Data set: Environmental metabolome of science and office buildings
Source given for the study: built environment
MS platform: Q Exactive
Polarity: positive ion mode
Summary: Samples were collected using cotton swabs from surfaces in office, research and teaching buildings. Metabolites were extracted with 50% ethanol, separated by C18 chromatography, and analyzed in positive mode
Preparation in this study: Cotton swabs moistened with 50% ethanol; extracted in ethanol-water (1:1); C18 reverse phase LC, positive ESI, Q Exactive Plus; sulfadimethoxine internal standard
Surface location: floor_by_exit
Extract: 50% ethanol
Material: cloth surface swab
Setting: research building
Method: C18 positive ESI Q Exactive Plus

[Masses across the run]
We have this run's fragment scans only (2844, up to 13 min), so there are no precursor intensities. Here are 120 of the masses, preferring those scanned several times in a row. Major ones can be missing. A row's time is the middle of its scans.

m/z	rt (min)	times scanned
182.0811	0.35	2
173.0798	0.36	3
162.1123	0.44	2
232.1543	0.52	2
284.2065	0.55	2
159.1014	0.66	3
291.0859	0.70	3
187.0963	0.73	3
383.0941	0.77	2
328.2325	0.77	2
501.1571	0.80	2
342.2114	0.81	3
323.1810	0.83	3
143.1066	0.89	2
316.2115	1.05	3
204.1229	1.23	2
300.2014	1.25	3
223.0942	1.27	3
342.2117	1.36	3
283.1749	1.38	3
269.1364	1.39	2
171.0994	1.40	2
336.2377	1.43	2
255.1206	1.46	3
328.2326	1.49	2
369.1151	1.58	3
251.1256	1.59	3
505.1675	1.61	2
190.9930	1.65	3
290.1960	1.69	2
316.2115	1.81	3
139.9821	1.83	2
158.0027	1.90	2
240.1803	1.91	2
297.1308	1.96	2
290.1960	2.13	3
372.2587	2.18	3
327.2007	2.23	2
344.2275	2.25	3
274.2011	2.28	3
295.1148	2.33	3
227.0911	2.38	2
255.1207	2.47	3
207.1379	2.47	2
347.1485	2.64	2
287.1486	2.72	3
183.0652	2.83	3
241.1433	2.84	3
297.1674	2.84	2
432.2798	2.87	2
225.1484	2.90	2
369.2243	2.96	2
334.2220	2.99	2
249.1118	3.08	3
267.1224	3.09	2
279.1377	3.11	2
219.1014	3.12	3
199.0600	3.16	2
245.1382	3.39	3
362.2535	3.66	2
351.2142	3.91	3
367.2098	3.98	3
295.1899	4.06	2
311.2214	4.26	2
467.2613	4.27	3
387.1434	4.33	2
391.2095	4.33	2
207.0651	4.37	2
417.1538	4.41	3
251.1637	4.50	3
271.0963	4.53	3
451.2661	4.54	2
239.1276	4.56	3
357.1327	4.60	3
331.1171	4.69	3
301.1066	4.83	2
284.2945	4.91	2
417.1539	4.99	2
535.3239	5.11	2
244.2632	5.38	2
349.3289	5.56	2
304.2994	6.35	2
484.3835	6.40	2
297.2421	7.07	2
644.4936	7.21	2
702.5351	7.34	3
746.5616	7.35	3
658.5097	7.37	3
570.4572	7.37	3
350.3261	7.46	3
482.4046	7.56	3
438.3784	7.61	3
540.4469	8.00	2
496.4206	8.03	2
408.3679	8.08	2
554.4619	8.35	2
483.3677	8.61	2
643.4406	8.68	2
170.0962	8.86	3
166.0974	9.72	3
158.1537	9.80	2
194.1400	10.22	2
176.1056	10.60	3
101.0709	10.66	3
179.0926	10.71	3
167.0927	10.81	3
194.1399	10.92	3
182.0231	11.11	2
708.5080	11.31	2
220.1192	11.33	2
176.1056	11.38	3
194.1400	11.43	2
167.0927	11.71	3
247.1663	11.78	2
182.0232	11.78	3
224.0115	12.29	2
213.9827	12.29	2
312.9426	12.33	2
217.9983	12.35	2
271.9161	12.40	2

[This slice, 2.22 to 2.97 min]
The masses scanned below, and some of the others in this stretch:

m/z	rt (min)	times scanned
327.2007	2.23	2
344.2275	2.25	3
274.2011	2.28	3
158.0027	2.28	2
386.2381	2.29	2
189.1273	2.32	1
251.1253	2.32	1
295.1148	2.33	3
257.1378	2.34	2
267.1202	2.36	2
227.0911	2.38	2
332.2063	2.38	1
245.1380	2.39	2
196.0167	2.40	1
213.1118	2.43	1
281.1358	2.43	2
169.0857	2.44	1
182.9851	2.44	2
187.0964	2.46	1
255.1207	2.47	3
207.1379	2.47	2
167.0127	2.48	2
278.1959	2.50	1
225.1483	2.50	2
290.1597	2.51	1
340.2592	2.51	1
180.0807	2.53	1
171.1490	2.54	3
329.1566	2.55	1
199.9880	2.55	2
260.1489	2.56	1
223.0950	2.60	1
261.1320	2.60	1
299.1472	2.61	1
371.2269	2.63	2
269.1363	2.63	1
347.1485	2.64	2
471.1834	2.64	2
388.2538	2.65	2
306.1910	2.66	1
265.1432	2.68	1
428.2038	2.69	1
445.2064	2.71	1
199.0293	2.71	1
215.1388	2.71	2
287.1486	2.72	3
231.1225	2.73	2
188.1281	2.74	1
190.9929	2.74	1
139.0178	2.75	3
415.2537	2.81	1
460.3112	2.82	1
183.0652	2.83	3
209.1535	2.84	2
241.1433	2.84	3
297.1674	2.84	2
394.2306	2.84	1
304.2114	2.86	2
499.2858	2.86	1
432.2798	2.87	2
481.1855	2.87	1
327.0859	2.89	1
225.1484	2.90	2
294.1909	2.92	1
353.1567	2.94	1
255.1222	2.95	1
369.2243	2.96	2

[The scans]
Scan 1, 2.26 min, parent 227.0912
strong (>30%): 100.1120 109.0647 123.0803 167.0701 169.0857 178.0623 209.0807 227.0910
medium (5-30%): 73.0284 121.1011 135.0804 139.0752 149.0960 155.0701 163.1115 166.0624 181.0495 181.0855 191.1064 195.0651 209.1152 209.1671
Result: Likely formula C11H14O5 ([M+H]+, ion C11H15O5+).
Fragment ions:
  73.0284: C3H5O2+
  109.0647: C7H9O+
  121.1011: C9H13+
  123.0803: C8H11O+
  135.0804: C9H11O+ (loss of C2H4O4)
  139.0752: C8H11O2+ (loss of C3H4O3)
  149.0960: C10H13O+ (loss of CH2O4)
  155.0701: C8H11O3+ (loss of C3H4O2)
  166.0624: C9H10O3+•
  167.0701: C9H11O3+ (loss of C2H4O2)
  169.0857: C9H13O3+ (loss of C2H2O2)
  178.0623: C10H10O3+•
  181.0495: C9H9O4+ (loss of C2H6O)
  181.0855: C10H13O3+ (loss of CH2O2)
  195.0651: C10H11O4+ (loss of CH4O)
  209.0807: C11H13O4+ (loss of H2O)
  227.0910: precursor

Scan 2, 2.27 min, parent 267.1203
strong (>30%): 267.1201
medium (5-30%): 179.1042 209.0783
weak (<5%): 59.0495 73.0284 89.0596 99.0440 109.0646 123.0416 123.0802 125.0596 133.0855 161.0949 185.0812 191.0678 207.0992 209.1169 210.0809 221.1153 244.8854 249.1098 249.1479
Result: Likely formula C12H20O5 ([M+Na]+, ion C12H20NaO5+).
Fragment ions:
  59.0495: C3H7O+
  73.0284: C3H5O2+
  89.0596: C4H9O2+
  99.0440: C5H7O2+
  109.0646: C7H9O+
  123.0416: C5H8NaO2+
  123.0802: C8H11O+
  125.0596: C7H9O2+
  133.0855: C6H13O3+
  179.1042: C9H16NaO2+ (loss of C3H4O3)
  185.0812: C9H13O4+ (loss of C3H7NaO)
  191.0678: C9H12NaO3+ (loss of C3H8O2)
  207.0992: C10H16NaO3+ (loss of C2H4O2)
  209.0783: C9H14NaO4+ (loss of C3H6O)
  209.1169: C12H17O3+
  221.1153: C11H18NaO3+ (loss of CH2O2)
  249.1098: C12H18NaO4+ (loss of H2O)
  267.1201: precursor

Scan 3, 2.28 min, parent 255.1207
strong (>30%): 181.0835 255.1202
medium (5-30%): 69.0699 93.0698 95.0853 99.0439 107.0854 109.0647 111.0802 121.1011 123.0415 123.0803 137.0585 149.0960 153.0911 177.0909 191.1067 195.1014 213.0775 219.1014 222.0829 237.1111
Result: Best ion formula, uncertain: C11H20NaO5+. A better scan would help confirm this.
Fragment ions:
  69.0699: C5H9+
  93.0698: C7H9+
  95.0853: C7H11+
  99.0439: C5H7O2+
  107.0854: C8H11+
  109.0647: C7H9O+
  111.0802: C7H11O+
  121.1011: C9H13+
  123.0415: C5H8NaO2+
  123.0803: C8H11O+
  149.0960: C10H13O+
  153.0911: C9H13O2+
  177.0909: C11H13O2+
  181.0835: C8H14NaO3+ (loss of C3H6O2)
  195.1014: C11H15O3+
  255.1202: precursor

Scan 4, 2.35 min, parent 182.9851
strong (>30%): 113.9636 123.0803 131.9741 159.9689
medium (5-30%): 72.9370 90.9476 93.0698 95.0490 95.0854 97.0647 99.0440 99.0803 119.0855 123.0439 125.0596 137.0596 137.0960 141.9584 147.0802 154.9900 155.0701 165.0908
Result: Likely iron adduct ion: FeC5H7N2O2+. A better scan would help confirm this.

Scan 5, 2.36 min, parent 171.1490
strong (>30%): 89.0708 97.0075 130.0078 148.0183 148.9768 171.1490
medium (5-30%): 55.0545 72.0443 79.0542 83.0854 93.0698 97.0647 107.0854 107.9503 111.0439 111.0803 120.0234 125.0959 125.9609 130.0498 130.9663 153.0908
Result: Best ion formula, uncertain: C9H19N2O+. A better scan would help confirm this. Some main peaks are unassigned, so the spectrum may be mixed.

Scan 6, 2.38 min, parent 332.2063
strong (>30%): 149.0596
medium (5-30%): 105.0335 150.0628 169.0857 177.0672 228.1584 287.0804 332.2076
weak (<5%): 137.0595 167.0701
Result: Best ion formula, uncertain: C16H30NO6+. A better scan would help confirm this.
Fragment ions:
  105.0335: C7H5O+
  137.0595: C8H9O2+
  149.0596: C9H9O2+
  167.0701: C9H11O3+
  169.0857: C9H13O3+
  228.1584: C12H22NO3+
  332.2076: precursor

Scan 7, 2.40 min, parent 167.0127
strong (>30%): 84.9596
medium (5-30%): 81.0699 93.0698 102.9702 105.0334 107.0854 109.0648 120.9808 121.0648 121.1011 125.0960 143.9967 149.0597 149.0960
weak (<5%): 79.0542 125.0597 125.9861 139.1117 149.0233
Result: Likely calcium adduct ion: CaC5H7N2O2+.

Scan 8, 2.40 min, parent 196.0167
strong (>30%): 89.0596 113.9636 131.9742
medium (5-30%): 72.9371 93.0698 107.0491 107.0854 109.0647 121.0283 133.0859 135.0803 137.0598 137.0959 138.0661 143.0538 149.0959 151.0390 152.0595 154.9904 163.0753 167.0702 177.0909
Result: Likely iron adduct ion: FeC6H10N3O+.

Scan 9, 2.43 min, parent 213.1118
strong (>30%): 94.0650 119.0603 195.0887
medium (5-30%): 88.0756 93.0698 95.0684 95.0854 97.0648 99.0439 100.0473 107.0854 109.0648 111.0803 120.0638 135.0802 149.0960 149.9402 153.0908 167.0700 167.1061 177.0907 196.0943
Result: Likely formula C11H16O4 ([M+H]+, ion C11H17O4+).

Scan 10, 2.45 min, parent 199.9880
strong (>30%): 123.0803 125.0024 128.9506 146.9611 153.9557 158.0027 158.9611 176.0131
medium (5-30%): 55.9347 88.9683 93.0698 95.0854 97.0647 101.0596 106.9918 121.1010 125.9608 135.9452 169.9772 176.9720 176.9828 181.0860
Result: Likely iron adduct ion: FeC5H8N2O3+.

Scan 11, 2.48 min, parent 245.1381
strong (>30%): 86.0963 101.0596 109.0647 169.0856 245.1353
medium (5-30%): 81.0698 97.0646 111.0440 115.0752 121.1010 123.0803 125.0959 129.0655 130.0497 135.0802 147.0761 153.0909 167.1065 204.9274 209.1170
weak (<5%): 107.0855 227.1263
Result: This mass peaks at the same time as that of scan 2, and the two masses fit one molecule, C12H20O5, as [M+Na]+ there and [M+H]+ here. From this scan alone: Fragments with one fitting formula: 167.1065 C10H15O2+, 153.0909 C9H13O2+, 125.0959 C8H13O+, 123.0803 C8H11O+, 121.1010 C9H13+, 115.0752 C6H11O2+, 111.0440 C6H7O2+, 109.0647 C7H9O+, 101.0596 C5H9O2+, 97.0646 C6H9O+, 86.0963 C5H12N+, 81.0698 C6H9+.

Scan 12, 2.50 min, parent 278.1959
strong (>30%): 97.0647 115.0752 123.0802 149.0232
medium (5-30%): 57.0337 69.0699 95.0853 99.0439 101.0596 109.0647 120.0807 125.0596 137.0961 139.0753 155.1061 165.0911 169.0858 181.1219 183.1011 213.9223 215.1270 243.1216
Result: Likely formula C13H24O5 ([M+NH4]+, ion C13H28NO5+).
Fragment ions:
  57.0337: C3H5O+
  69.0699: C5H9+
  95.0853: C7H11+
  97.0647: C6H9O+
  99.0439: C5H7O2+
  101.0596: C5H9O2+
  109.0647: C7H9O+
  115.0752: C6H11O2+
  123.0802: C8H11O+
  125.0596: C7H9O2+
  137.0961: C9H13O+
  139.0753: C8H11O2+
  165.0911: C10H13O2+
  181.1219: C11H17O2+
  183.1011: C10H15O3+
  215.1270: C11H19O4+

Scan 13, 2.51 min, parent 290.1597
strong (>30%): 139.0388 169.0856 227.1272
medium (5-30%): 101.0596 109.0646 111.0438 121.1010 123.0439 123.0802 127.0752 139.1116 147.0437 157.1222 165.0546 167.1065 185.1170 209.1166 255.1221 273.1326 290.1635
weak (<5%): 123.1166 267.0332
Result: Likely formula C13H20O6 ([M+NH4]+, ion C13H24NO6+).
Structure candidates for C13H20O6 [M+NH4]+, most likely first:
  6,8-dioxotridecanedioic acid, O=C(O)CCCCC(=O)CC(=O)CCCCC(=O)O: 0.05
  CCC1CC(=O)OC(C)CC(=O)OC(C)CC(=O)O1: 0.03
  CC(C)(CC(=O)CC(=O)CC(C)(C)C(=O)O)C(=O)O (in silico): 0.03
  none of these: 0.89
Fragment ions:
  101.0596: C5H9O2+
  109.0646: C7H9O+
  111.0438: C6H7O2+
  121.1010: C9H13+
  123.0439: C7H7O2+
  123.0802: C8H11O+
  123.1166: C9H15+
  127.0752: C7H11O2+
  139.0388: C7H7O3+
  139.1116: C9H15O+
  147.0437: C9H7O2+
  157.1222: C9H17O2+
  167.1065: C10H15O2+
  169.0856: C9H13O3+
  185.1170: C10H17O3+
  209.1166: C12H17O3+
  227.1272: C12H19O4+ (loss of CH5NO2)
  255.1221: C13H19O5+ (loss of H2O + NH3)
  273.1326: C13H21O6+ (loss of NH3)

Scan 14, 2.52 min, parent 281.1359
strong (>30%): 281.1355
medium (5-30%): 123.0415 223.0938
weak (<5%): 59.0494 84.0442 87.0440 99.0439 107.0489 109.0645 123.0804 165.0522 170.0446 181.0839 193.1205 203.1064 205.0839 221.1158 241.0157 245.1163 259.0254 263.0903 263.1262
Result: Best ion formula, uncertain: C13H22NaO5+.
Fragment ions:
  59.0494: C3H7O+
  87.0440: C4H7O2+
  99.0439: C5H7O2+
  107.0489: C7H7O+
  109.0645: C7H9O+
  123.0415: C5H8NaO2+
  123.0804: C8H11O+
  165.0522: C7H10NaO3+
  181.0839: C8H14NaO3+
  193.1205: C10H18NaO2+ (loss of C3H4O3)
  203.1064: C13H15O2+
  205.0839: C10H14NaO3+ (loss of C3H8O2)
  223.0938: C10H16NaO4+ (loss of C3H6O)
  281.1355: precursor

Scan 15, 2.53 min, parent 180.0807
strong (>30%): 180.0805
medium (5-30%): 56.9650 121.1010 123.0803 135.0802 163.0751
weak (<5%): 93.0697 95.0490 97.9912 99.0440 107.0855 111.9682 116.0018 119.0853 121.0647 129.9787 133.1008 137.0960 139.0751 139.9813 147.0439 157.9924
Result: Unassigned.

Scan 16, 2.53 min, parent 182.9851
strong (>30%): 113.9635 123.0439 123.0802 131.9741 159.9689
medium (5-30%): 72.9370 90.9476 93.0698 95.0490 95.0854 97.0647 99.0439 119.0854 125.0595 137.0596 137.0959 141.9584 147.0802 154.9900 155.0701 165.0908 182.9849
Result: Likely iron adduct ion: FeC5H7N2O2+. A better scan would help confirm this.

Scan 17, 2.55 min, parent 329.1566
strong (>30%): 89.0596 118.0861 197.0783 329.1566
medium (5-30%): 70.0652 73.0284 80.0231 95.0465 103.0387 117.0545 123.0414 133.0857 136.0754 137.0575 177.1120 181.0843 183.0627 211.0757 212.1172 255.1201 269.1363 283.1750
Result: Neutral losses: C2H4O2 to 269.1363. Fragments with one fitting formula: 136.0754 C8H10NO+, 133.0857 C6H13O3+, 118.0861 C5H12NO2+, 117.0545 C5H9O3+, 103.0387 C4H7O3+, 89.0596 C4H9O2+, 73.0284 C3H5O2+, 70.0652 C4H8N+.

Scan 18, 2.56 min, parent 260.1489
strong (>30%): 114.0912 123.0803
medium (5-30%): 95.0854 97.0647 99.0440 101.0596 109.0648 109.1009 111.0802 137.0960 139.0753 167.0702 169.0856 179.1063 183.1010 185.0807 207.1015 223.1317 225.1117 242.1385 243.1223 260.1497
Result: The ion is C12H22NO5+.
Fragment ions:
  95.0854: C7H11+
  97.0647: C6H9O+
  99.0440: C5H7O2+
  101.0596: C5H9O2+
  109.0648: C7H9O+
  109.1009: C8H13+
  111.0802: C7H11O+
  114.0912: C6H12NO+
  123.0803: C8H11O+
  137.0960: C9H13O+
  139.0753: C8H11O2+
  167.0702: C9H11O3+
  169.0856: C9H13O3+ (loss of C3H9NO2)
  179.1063: C11H15O2+
  183.1010: C10H15O3+ (loss of C2H7NO2)
  185.0807: C9H13O4+ (loss of C3H9NO)
  207.1015: C12H15O3+ (loss of 2 H2O + NH3)
  225.1117: C12H17O4+ (loss of H2O + NH3)
  242.1385: C12H20NO4+ (loss of H2O)
  243.1223: C12H19O5+ (loss of NH3)
  260.1497: precursor

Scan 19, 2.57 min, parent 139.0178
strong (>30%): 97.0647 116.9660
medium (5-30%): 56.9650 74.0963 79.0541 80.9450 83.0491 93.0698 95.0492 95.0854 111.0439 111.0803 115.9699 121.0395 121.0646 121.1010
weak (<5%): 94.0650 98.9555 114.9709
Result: Unknown.

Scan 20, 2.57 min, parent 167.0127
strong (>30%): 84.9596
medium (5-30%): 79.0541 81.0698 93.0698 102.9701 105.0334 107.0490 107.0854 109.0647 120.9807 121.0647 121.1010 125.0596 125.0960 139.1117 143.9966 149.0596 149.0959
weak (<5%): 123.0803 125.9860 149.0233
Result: Reads as inorganic or metal-containing ion. A better scan would help confirm this.

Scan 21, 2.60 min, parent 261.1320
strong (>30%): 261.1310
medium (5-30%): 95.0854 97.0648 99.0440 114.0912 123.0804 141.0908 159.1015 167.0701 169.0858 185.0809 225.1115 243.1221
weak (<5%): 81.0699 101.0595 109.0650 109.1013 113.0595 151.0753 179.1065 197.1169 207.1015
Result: Formula candidates: C11H18N4NaO2+ 0.18. Neutral losses: H2O to 243.1221, 2 H2O to 225.1115, CH2O2 + H2O to 197.1169, C6H12O6 to 81.0699. Fragments with one fitting formula: 169.0858 C9H13O3+, 159.1015 C8H15O3+, 141.0908 C8H13O2+, 123.0804 C8H11O+, 114.0912 C6H12NO+, 113.0595 C6H9O2+, 109.1013 C8H13+, 109.0650 C7H9O+, 101.0595 C5H9O2+, 99.0440 C5H7O2+, 97.0648 C6H9O+, 95.0854 C7H11+, 81.0699 C6H9+.

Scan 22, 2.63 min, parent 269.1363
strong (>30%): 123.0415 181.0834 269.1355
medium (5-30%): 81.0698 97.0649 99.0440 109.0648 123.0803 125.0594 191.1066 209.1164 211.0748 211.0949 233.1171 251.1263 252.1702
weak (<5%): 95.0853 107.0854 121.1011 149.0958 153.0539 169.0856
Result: Best ion formula, uncertain: C12H22NaO5+. Another ion of the same compound would help confirm this.
Fragment ions:
  81.0698: C6H9+
  95.0853: C7H11+
  97.0649: C6H9O+
  99.0440: C5H7O2+
  107.0854: C8H11+
  109.0648: C7H9O+
  121.1011: C9H13+
  123.0415: C5H8NaO2+
  123.0803: C8H11O+
  125.0594: C7H9O2+
  149.0958: C10H13O+
  169.0856: C9H13O3+
  181.0834: C8H14NaO3+ (loss of C4H8O2)
  191.1066: C12H15O2+
  209.1164: C12H17O3+
  269.1355: precursor

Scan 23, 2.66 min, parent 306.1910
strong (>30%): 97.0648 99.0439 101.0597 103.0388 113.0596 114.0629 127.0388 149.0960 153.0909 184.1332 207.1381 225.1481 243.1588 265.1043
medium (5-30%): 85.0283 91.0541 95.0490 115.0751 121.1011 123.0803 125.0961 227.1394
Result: Best ion formula, uncertain: C14H28NO6+.
Fragment ions:
  85.0283: C4H5O2+
  91.0541: C7H7+
  95.0490: C6H7O+
  97.0648: C6H9O+
  99.0439: C5H7O2+
  101.0597: C5H9O2+
  103.0388: C4H7O3+
  113.0596: C6H9O2+
  115.0751: C6H11O2+
  121.1011: C9H13+
  123.0803: C8H11O+
  125.0961: C8H13O+
  127.0388: C6H7O3+
  149.0960: C10H13O+
  153.0909: C9H13O2+
  184.1332: C10H18NO2+
  207.1381: C13H19O2+
  225.1481: C13H21O3+
  243.1588: C13H23O4+ (loss of CH5NO2)

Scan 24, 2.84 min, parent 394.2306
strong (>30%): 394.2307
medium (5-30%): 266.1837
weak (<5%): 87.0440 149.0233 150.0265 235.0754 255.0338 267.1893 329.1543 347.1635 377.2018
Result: The ion is C18H33N3NaO5+.
Fragment ions:
  87.0440: C4H7O2+
  149.0233: C8H5O3+
  150.0265: C4H5N3NaO2+
  266.1837: C12H25N3NaO2+
  394.2307: precursor

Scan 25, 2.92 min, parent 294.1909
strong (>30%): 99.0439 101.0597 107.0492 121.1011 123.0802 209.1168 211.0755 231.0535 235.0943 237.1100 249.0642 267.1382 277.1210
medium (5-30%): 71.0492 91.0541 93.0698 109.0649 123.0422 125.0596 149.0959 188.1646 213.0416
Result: Best ion formula, uncertain: C13H28NO6+. Another ion of the same compound would help confirm this.
Fragment ions:
  71.0492: C4H7O+
  91.0541: C7H7+
  93.0698: C7H9+
  99.0439: C5H7O2+
  101.0597: C5H9O2+
  107.0492: C7H7O+
  109.0649: C7H9O+
  121.1011: C9H13+
  123.0802: C8H11O+
  125.0596: C7H9O2+
  149.0959: C10H13O+
  188.1646: C10H22NO2+
  209.1168: C12H17O3+

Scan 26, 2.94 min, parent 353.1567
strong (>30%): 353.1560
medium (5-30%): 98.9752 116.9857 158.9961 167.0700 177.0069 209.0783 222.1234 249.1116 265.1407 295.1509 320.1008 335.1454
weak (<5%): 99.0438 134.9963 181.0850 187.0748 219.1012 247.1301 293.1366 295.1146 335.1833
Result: Best ion formula, uncertain: C16H26NaO7+.
Fragment ions:
  99.0438: C5H7O2+
  167.0700: C9H11O3+
  181.0850: C10H13O3+
  187.0748: C12H11O2+
  209.0783: C9H14NaO4+
  219.1012: C13H15O3+
  247.1301: C13H20NaO3+
  249.1116: C14H17O4+
  265.1407: C13H22NaO4+ (loss of C3H4O3)
  293.1366: C14H22NaO5+ (loss of C2H4O2)
  295.1146: C13H20NaO6+ (loss of C3H6O)
  295.1509: C14H24NaO5+ (loss of C2H2O2)
  335.1454: C16H24NaO6+ (loss of H2O)
  353.1560: precursor

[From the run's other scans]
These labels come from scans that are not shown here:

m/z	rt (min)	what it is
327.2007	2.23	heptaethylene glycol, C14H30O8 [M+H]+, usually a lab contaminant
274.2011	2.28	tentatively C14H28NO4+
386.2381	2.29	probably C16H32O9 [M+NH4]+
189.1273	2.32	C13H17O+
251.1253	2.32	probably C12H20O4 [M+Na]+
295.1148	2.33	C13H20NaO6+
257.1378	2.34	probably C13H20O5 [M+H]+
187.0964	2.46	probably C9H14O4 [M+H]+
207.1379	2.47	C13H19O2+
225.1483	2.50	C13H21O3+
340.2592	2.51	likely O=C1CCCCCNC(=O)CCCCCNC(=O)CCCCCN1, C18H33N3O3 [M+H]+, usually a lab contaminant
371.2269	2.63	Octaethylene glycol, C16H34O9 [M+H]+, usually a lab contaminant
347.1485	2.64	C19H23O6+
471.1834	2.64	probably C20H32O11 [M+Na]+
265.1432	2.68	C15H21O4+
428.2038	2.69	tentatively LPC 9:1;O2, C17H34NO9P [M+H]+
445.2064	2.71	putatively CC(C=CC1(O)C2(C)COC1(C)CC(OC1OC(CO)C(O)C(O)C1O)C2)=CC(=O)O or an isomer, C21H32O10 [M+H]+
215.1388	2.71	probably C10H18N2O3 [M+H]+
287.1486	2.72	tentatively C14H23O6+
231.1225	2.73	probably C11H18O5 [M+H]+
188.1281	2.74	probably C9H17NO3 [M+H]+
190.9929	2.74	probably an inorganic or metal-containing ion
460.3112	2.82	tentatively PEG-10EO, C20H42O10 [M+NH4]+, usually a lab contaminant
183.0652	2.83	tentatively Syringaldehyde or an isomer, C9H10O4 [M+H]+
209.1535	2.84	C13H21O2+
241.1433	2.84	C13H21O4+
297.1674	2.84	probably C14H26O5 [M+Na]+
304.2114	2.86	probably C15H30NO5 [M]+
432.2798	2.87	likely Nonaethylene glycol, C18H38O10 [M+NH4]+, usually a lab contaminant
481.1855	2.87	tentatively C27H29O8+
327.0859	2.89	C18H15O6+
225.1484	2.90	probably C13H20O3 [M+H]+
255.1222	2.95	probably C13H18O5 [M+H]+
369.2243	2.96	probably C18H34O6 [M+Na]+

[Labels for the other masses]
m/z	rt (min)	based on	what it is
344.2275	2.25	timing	probably [M+NH4]+ of the molecule that gives 327.2007 (heptaethylene glycol), usually a lab contaminant
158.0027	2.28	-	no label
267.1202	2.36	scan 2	probably C12H20O5 [M+Na]+
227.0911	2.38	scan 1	probably C11H14O5 [M+H]+
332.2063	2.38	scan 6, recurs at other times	tentatively C16H30NO6+ (perhaps background, or a peak's tail)
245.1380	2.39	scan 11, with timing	probably [M+H]+ of the molecule that gives 267.1202 (C12H20O5)
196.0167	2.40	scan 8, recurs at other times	probably an iron adduct ion (perhaps background, or a peak's tail)
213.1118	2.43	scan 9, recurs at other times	probably C11H16O4 [M+H]+ (perhaps background, or a peak's tail)
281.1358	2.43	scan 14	tentatively C13H22NaO5+
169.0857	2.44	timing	probably [M+H-H2O]+ of the molecule that gives 187.0964 (C9H14O4)
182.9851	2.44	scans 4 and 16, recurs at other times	probably an iron adduct ion (perhaps background, or a peak's tail)
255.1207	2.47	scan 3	tentatively C11H20NaO5+
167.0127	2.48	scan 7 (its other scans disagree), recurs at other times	probably a calcium adduct ion (perhaps background, or a peak's tail)
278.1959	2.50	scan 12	probably C13H24O5 [M+NH4]+
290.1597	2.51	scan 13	probably C13H20O6 [M+NH4]+
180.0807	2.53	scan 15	no label
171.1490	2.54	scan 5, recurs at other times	tentatively C9H19N2O+ (the spectrum may be mixed) (perhaps background, or a peak's tail)
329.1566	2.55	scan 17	no label
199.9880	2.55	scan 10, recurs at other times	probably an iron adduct ion (perhaps background, or a peak's tail)
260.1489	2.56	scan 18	C12H22NO5+
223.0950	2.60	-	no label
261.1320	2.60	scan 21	no label
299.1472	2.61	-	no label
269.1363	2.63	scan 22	tentatively C12H22NaO5+
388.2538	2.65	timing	probably [M+NH4]+ of the molecule that gives 371.2269 (Octaethylene glycol), usually a lab contaminant
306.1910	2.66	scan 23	tentatively C14H28NO6+
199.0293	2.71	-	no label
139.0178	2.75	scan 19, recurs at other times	no label (perhaps background, or a peak's tail)
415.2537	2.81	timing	probably [M+H]+ of the molecule that gives 432.2798 (likely Nonaethylene glycol), usually a lab contaminant
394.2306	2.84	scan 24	C18H33N3NaO5+
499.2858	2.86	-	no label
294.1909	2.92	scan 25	tentatively C13H28NO6+
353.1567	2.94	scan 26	tentatively C16H26NaO7+

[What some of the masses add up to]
- At 2.23 min, 2 masses probably come from one molecule, heptaethylene glycol (C14H30O8), usually a lab contaminant: 327.2007 [M+H]+ and 344.2275 [M+NH4]+.
- At 2.36 min, 2 masses probably come from one molecule, C12H20O5: 267.1202 [M+Na]+ and 245.1380 [M+H]+.
- At 2.46 min, 2 masses probably come from one molecule, C9H14O4: 187.0964 [M+H]+ and 169.0857 [M+H-H2O]+.
- At 2.63 min, 2 masses probably come from one molecule, Octaethylene glycol (C16H34O9), usually a lab contaminant: 371.2269 [M+H]+ and 388.2538 [M+NH4]+.
- At 2.87 min, 2 masses probably come from one molecule, likely Nonaethylene glycol (C18H38O10), usually a lab contaminant: 432.2798 [M+NH4]+ and 415.2537 [M+H]+.